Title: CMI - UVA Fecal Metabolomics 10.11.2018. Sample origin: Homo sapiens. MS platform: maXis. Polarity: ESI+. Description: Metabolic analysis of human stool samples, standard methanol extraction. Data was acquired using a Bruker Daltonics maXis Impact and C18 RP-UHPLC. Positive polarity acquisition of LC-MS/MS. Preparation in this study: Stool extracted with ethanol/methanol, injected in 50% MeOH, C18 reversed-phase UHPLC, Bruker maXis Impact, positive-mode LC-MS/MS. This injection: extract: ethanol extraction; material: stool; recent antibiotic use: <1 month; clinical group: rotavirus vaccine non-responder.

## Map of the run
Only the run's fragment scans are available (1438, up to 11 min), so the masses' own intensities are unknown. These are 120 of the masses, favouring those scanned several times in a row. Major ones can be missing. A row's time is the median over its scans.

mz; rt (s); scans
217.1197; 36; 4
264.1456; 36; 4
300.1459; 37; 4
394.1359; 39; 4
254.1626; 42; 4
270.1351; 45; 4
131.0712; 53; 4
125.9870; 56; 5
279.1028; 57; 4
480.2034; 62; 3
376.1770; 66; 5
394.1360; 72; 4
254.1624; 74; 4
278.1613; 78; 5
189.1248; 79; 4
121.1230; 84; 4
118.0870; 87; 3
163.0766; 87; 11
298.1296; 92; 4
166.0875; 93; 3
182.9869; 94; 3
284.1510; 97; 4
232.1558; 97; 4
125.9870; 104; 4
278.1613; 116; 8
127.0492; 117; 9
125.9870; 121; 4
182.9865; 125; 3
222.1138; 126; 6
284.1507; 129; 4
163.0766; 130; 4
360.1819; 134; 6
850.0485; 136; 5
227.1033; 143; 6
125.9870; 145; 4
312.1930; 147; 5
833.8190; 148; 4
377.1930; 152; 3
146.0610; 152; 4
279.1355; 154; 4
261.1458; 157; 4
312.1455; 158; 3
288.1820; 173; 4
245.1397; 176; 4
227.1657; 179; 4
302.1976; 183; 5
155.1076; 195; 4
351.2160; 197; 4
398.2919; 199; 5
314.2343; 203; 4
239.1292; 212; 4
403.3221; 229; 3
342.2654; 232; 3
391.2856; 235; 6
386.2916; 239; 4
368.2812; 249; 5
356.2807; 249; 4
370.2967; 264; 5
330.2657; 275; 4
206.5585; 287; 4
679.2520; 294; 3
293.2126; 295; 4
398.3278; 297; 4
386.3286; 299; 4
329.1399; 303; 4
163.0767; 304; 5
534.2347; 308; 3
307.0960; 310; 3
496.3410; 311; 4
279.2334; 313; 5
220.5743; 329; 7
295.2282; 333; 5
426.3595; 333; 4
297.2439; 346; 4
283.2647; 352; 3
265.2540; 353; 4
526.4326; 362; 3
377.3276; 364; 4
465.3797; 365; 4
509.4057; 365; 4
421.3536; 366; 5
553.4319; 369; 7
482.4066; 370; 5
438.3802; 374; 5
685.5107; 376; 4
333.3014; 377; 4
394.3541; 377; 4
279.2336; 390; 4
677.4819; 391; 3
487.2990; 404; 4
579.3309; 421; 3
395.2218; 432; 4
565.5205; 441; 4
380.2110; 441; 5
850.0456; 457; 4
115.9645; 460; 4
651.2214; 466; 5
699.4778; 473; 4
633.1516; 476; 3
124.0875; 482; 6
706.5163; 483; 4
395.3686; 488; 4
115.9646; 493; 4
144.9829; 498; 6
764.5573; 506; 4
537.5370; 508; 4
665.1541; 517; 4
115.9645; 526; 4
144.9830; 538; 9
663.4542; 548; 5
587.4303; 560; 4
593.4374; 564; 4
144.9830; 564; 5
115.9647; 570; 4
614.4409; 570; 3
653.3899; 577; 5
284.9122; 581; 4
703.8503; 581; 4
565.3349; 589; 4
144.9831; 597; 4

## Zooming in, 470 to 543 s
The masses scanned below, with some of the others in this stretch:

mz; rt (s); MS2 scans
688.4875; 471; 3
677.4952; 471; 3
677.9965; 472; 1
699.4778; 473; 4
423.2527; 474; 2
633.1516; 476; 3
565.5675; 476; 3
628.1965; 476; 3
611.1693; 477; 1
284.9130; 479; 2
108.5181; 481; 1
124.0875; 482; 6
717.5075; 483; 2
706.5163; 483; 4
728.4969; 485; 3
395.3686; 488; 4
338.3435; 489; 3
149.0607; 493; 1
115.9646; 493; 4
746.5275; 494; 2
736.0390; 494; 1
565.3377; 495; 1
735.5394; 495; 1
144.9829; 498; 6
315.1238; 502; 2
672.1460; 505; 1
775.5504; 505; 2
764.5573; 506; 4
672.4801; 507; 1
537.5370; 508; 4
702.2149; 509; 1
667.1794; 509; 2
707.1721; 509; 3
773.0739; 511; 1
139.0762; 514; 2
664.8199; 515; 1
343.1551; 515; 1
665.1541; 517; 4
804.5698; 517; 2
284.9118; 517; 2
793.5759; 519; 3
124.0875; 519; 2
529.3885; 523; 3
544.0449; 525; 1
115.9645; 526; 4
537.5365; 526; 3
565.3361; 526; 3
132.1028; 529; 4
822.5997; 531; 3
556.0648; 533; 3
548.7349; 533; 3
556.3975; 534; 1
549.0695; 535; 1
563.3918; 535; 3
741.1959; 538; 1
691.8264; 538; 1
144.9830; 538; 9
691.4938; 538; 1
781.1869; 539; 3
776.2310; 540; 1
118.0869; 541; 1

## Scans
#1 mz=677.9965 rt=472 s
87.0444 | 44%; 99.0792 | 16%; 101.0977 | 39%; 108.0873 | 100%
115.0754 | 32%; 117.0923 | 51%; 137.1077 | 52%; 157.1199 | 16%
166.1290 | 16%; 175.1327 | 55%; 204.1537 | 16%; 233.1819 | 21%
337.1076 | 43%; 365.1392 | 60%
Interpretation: Small ions: 137.1077 C8H13N2+, 117.0923 C6H13O2+, 101.0977 C6H13O+, 87.0444 C4H7O2+.

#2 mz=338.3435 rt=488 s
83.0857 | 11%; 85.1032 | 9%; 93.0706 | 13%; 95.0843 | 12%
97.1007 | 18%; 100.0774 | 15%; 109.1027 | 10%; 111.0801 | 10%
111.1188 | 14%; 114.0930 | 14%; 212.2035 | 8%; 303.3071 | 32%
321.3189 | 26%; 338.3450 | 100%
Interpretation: Ion C22H44NO+, likely [M+H]+ of C22H43NO; structure open.
Peak assignments: 83.0857 = C6H11+; 93.0706 = C7H9+; 97.1007 = C7H13+; 100.0774 = C5H10NO+; 109.1027 = C8H13+; 111.0801 = C7H11O+; 114.0930 = C6H12NO+; 212.2035 = C13H26NO+; 303.3071 = C22H39+; 321.3189 = C22H41O+; 338.3450 = precursor

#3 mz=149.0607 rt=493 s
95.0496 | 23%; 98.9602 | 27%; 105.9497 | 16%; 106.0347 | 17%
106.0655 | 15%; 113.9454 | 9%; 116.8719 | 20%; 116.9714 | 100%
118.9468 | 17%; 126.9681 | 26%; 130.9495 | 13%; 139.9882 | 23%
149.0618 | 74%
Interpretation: Ion formula probably C9H9O2+. Some main peaks are unassigned, so the spectrum may be mixed.

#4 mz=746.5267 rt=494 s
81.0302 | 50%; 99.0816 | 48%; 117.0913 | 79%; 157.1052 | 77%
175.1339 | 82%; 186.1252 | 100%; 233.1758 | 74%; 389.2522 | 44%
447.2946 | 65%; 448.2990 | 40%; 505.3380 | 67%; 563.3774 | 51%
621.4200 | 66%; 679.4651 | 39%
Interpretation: Small ions: 99.0816 C6H11O+.

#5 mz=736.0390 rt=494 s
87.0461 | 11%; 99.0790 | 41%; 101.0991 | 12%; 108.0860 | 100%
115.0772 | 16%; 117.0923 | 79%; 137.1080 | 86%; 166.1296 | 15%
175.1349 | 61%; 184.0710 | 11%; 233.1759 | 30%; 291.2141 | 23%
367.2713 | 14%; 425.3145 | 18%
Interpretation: Small ions: 137.1080 C8H13N2+, 117.0923 C6H13O2+.

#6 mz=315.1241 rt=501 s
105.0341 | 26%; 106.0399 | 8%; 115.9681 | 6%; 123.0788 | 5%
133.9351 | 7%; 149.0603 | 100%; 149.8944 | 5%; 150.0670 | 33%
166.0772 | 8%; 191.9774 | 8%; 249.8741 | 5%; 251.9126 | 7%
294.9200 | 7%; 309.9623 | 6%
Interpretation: Likely Diethylene glycol dibenzoate, O=C(OCCOCCOC(=O)c1ccccc1)c1ccccc1 (C18H18O5, [M+H]+). This scan alone may not settle the call.
Candidates for C18H18O5 [M+H]+, with the chance of each: 0.87 Diethylene glycol dibenzoate, O=C(OCCOCCOC(=O)c1ccccc1)c1ccccc1; 0.13 something else
Peak assignments: 105.0341 = C7H5O+ benzoyl; 149.0603 = C9H9O2+

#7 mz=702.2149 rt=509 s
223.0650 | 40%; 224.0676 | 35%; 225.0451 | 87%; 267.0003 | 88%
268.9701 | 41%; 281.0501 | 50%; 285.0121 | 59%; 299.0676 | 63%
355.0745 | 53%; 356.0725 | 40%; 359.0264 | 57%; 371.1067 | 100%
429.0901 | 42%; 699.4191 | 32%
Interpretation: Reads as siloxane background ion. This scan alone may not settle the call.

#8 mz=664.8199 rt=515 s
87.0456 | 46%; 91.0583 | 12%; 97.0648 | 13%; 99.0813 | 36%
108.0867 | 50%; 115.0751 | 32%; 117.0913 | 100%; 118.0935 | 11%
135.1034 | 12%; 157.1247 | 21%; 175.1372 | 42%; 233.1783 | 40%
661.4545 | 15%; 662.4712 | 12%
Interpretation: Small ions: 87.0456 C4H7O2+.

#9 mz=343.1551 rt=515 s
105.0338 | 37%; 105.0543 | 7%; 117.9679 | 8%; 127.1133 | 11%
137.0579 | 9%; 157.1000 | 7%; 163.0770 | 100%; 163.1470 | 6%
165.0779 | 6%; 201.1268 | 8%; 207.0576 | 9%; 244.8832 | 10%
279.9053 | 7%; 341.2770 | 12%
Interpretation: [M+H]+ of C20H22O5; best candidate, uncertain: Di(propylene glycol) dibenzoate, CC(COCC(C)OC(=O)c1ccccc1)OC(=O)c1ccccc1.
Candidates for C20H22O5 [M+H]+, with the chance of each: 0.52 Di(propylene glycol) dibenzoate, CC(COCC(C)OC(=O)c1ccccc1)OC(=O)c1ccccc1; 0.09 2-(2-benzoyloxypropoxy)propyl benzoate, CC(COC(=O)c1ccccc1)OCC(C)OC(=O)c1ccccc1; 0.06 3-(3-benzoyloxypropoxy)propyl benzoate, O=C(OCCCOCCCOC(=O)c1ccccc1)c1ccccc1; 0.33 something else
Peak assignments: 105.0338 = C7H5O+; 105.0543 = C4H9O3+; 127.1133 = C8H15O+; 163.0770 = C10H11O2+

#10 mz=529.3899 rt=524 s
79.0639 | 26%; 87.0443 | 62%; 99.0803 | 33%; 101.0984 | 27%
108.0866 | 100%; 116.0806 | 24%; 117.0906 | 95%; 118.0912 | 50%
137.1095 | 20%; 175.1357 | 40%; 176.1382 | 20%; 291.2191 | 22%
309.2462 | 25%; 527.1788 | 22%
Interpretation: Ion formula probably C33H53O5+. This scan alone may not settle the call. Some main peaks are unassigned, so the spectrum may be mixed.

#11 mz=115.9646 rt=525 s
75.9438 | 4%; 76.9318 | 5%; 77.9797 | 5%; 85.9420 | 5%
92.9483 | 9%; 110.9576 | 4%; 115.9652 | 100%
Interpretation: Reads as inorganic or metal-containing ion. This scan alone may not settle the call.

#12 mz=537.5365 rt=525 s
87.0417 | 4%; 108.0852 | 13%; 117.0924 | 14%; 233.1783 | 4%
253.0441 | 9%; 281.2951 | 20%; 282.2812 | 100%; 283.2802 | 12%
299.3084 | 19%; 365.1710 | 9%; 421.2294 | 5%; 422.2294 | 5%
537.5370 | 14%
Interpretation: [M+H]+ of C34H68N2O2; a weak lead is N-[2-(hexadecanoylamino)ethyl]hexadecanamide, CCCCCCCCCCCCCCCC(=O)NCCNC(=O)CCCCCCCCCCCCCCC or something close to it.
Peak assignments: 117.0924 = C6H13O2+; 281.2951 = C18H37N2+; 282.2812 = C18H36NO+; 299.3084 = C18H39N2O+; 537.5370 = precursor

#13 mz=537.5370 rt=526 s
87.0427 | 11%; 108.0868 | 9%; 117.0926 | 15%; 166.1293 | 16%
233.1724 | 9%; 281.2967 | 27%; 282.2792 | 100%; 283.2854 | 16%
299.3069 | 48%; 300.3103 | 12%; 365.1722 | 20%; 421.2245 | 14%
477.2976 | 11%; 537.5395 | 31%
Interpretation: Ion C34H69N2O2+, likely [M+H]+ of C34H68N2O2; structure open.
Candidates for C34H68N2O2 [M+H]+, with the chance of each: 0.31 N-[2-(hexadecanoylamino)ethyl]hexadecanamide, CCCCCCCCCCCCCCCC(=O)NCCNC(=O)CCCCCCCCCCCCCCC; 0.05 2-hexyl-N-[2-(2-hexyldecanoylamino)ethyl]decanamide, CCCCCCCCC(CCCCCC)C(=O)NCCNC(=O)C(CCCCCC)CCCCCCCC; 0.64 something else
Peak assignments: 117.0926 = C6H13O2+; 281.2967 = C18H37N2+; 282.2792 = C18H36NO+; 299.3069 = C18H39N2O+; 537.5395 = precursor

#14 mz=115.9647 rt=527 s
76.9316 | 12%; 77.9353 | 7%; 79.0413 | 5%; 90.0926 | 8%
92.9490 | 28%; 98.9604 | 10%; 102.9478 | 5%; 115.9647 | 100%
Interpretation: Reads as inorganic or metal-containing ion.

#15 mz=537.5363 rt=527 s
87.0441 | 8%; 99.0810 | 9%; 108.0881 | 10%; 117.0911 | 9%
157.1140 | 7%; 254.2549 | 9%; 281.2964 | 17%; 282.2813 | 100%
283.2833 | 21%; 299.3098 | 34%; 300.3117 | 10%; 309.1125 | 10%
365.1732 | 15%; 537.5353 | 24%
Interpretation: Ion formula probably C34H69N2O2+.
Candidates for C34H68N2O2 [M+H]+, with the chance of each: 0.31 N-[2-(hexadecanoylamino)ethyl]hexadecanamide, CCCCCCCCCCCCCCCC(=O)NCCNC(=O)CCCCCCCCCCCCCCC; 0.69 something else
Peak assignments: 87.0441 = C4H7O2+; 99.0810 = C6H11O+; 117.0911 = C6H13O2+; 281.2964 = C18H37N2+; 282.2813 = C18H36NO+; 537.5353 = precursor

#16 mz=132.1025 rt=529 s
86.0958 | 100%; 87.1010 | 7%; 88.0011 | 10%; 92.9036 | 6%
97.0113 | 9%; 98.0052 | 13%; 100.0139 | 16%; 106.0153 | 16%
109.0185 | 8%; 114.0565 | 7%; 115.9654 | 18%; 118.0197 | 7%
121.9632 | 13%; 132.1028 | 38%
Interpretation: [M+H]+ of C6H13NO2; a weak lead is Leucine, CC(C)CC(N)C(=O)O or something close to it. This scan alone may not settle the call.
Peak assignments: 86.0958 = C5H12N+; 132.1028 = precursor

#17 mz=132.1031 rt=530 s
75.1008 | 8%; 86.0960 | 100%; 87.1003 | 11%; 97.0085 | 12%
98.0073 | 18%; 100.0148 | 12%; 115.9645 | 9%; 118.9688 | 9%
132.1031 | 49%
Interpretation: [M+H]+ of C6H13NO2; a weak lead is Leucine, CC(C)CC(N)C(=O)O or something close to it.
Peak assignments: 86.0960 = C5H12N+; 132.1031 = precursor

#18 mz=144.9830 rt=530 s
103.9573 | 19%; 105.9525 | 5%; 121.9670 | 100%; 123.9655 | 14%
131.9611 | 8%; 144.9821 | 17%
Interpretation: Reads as inorganic or metal-containing ion.

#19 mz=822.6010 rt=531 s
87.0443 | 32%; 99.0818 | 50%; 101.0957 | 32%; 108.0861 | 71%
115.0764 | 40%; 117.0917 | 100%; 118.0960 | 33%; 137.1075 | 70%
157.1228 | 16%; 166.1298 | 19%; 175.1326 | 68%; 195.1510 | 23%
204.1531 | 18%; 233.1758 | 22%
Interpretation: Small ions: 137.1075 C8H13N2+, 99.0818 C6H11O+, 87.0443 C4H7O2+.

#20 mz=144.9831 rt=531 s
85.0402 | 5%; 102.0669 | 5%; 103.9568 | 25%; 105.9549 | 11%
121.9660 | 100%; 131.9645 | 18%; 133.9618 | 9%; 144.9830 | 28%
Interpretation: Likely iron adduct ion: FeC3H7NO2+.

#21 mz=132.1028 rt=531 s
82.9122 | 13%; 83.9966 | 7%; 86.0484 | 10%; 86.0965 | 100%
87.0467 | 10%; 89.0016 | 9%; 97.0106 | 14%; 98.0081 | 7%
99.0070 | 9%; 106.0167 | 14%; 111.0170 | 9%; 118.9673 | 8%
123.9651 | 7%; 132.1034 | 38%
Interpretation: Ion C6H14NO2+, likely [M+H]+ of C6H13NO2; structure open.
Candidates for C6H13NO2 [M+H]+, with the chance of each: 0.19 Leucine, CC(C)CC(N)C(=O)O; 0.04 butylaminomethyl formate, CCCCNCOC=O; 0.04 Isoleucine, CCC(C)C(N)C(=O)O; 0.73 something else
Peak assignments: 86.0965 = C5H12N+; 132.1034 = precursor

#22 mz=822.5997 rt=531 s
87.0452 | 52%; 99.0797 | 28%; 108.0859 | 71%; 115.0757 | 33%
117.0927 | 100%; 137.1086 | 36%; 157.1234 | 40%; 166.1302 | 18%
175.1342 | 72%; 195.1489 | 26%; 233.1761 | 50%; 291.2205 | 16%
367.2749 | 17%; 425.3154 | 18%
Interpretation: Small ions: 137.1086 C8H13N2+, 117.0927 C6H13O2+, 87.0452 C4H7O2+.

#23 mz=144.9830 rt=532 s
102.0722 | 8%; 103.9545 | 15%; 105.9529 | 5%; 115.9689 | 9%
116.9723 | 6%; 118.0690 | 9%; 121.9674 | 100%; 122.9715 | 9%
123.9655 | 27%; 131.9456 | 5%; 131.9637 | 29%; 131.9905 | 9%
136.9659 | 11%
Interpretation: Reads as inorganic or metal-containing ion.

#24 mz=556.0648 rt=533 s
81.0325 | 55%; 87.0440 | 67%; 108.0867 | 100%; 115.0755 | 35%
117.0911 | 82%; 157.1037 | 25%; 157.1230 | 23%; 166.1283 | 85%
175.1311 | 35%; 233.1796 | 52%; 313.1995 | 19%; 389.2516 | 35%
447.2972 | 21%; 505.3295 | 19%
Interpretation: Ion formula probably C22H18Cl2F6N3O3+. This scan alone may not settle the call.
Candidates for C22H17Cl2F6N3O3 [M+H]+, with the chance of each: 0.19 Fluralaner, Cc1cc(C2=NOC(c3cc(Cl)cc(Cl)c3)(C(F)(F)F)C2)ccc1C(=O)NCC(O)=NCC(F)(F)F; 0.81 something else
Peak assignments: 81.0325 = C3H3N3+•; 87.0440 = C4H7O2+; 115.0755 = C6H11O2+; 117.0911 = C6H13O2+; 157.1037 = C9H14FO+; 157.1230 = C9H17O2+; 175.1311 = C10H17F2+

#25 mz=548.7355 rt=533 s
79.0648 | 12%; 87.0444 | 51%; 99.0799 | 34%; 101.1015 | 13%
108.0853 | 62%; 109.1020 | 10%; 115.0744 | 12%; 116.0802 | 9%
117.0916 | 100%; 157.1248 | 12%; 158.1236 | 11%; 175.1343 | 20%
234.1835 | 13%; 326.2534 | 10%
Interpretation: Small ions: 109.1020 C8H13+, 87.0444 C4H7O2+.

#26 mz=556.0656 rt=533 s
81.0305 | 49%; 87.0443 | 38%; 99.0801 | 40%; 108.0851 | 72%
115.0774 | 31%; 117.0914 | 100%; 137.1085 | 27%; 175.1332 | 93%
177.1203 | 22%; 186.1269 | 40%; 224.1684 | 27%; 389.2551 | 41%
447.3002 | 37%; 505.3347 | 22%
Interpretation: Ion formula probably C22H18Cl2F6N3O3+. This scan alone may not settle the call.
Candidates for C22H17Cl2F6N3O3 [M+H]+, with the chance of each: 0.29 Fluralaner, Cc1cc(C2=NOC(c3cc(Cl)cc(Cl)c3)(C(F)(F)F)C2)ccc1C(=O)NCC(O)=NCC(F)(F)F; 0.71 something else
Peak assignments: 87.0443 = C4H7O2+; 99.0801 = C6H11O+; 117.0914 = C6H13O2+; 177.1203 = C8H15F2N2+

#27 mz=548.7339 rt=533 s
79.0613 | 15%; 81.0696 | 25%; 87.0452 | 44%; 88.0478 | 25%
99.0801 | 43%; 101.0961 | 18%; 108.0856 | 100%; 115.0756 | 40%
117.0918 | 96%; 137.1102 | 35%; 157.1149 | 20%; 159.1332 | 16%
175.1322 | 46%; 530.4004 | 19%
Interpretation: Small ions: 87.0452 C4H7O2+.

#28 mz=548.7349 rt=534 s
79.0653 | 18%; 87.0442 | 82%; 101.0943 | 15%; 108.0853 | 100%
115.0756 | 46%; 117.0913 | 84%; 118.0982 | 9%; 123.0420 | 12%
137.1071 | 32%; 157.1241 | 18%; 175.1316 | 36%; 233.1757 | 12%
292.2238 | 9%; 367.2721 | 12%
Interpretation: Small ions: 157.1241 C9H17O2+, 118.0982 C4H12N3O+, 87.0442 C4H7O2+.

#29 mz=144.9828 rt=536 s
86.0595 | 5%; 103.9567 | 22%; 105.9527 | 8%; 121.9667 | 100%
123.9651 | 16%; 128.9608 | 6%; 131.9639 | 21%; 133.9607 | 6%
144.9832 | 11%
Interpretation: Reads as inorganic or metal-containing ion.

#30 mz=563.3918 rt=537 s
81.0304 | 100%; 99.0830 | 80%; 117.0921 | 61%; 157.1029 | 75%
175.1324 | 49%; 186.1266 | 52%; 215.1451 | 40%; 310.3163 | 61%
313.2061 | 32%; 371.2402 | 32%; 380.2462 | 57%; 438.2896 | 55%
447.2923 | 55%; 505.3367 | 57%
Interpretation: Small ions: 157.1029 C12H13+, 117.0921 C6H13O2+.

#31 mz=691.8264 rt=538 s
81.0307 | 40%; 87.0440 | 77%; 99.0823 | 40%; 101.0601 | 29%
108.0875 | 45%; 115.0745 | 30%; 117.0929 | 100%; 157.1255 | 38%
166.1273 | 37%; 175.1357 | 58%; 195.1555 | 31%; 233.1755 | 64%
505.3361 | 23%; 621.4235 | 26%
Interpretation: Small ions: 87.0440 C4H7O2+.

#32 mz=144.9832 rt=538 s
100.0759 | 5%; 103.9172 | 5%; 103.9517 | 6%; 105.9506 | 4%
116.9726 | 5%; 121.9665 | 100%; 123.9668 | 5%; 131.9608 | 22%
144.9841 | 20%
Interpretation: Reads as inorganic or metal-containing ion.

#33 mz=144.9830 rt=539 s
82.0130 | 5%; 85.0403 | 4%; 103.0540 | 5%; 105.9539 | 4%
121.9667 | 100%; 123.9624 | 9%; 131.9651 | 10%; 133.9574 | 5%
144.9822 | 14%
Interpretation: Reads as inorganic or metal-containing ion.

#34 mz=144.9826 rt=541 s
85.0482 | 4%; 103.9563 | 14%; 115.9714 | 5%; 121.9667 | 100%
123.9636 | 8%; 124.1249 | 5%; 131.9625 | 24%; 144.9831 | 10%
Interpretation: Reads as inorganic or metal-containing ion.

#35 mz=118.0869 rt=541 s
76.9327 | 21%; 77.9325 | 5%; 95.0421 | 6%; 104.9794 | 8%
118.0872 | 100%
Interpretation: Ion formula C5H12NO2+; adduct and structure open.

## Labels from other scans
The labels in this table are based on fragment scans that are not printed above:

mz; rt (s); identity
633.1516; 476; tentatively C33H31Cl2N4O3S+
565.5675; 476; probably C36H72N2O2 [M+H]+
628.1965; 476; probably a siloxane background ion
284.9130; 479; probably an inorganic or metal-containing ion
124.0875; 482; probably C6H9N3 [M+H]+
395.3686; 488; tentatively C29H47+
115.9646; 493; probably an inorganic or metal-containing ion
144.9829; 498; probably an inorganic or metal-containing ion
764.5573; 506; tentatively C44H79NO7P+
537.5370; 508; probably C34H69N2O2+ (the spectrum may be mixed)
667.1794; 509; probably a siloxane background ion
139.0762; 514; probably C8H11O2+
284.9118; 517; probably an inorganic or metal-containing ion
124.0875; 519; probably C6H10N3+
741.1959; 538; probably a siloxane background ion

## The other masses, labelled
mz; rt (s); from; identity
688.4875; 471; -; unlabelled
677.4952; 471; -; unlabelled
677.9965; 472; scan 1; unlabelled
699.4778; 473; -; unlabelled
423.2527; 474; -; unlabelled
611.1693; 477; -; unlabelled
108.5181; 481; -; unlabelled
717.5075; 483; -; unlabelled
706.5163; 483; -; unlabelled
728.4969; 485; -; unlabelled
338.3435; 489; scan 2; probably C22H43NO [M+H]+
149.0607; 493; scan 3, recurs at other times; tentatively C9H9O2+ (the spectrum may be mixed) (perhaps background, or a peak's tail)
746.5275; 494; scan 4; unlabelled
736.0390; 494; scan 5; unlabelled
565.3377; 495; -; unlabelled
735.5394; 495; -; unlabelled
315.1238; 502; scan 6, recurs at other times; likely Diethylene glycol dibenzoate, C18H18O5 [M+H]+, usually a lab contaminant (perhaps background, or a peak's tail)
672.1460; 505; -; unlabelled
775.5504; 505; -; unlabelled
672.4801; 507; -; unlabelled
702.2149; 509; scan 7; probably a siloxane background ion
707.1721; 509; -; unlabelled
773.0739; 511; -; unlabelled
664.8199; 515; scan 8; unlabelled
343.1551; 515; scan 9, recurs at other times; tentatively Di(propylene glycol) dibenzoate, C20H22O5 [M+H]+, usually a lab contaminant (perhaps background, or a peak's tail)
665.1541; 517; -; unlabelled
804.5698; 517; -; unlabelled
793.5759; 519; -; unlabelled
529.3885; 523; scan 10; tentatively C33H53O5+ (the spectrum may be mixed)
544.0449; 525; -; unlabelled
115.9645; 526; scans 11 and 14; probably an inorganic or metal-containing ion
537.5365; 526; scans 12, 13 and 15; tentatively N-[2-(hexadecanoylamino)ethyl]hexadecanamide or an isomer, C34H68N2O2 [M+H]+, usually a lab contaminant
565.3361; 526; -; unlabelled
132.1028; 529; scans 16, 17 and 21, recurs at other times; tentatively Leucine or an isomer, C6H13NO2 [M+H]+ (perhaps background, or a peak's tail)
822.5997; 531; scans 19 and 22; unlabelled
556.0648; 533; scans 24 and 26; tentatively C22H18Cl2F6N3O3+
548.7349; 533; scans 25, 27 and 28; unlabelled
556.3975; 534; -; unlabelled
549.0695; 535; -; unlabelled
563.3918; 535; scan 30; unlabelled
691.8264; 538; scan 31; unlabelled
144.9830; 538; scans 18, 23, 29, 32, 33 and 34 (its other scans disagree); probably an inorganic or metal-containing ion
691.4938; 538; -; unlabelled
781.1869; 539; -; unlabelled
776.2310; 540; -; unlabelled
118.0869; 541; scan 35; probably C5H12NO2+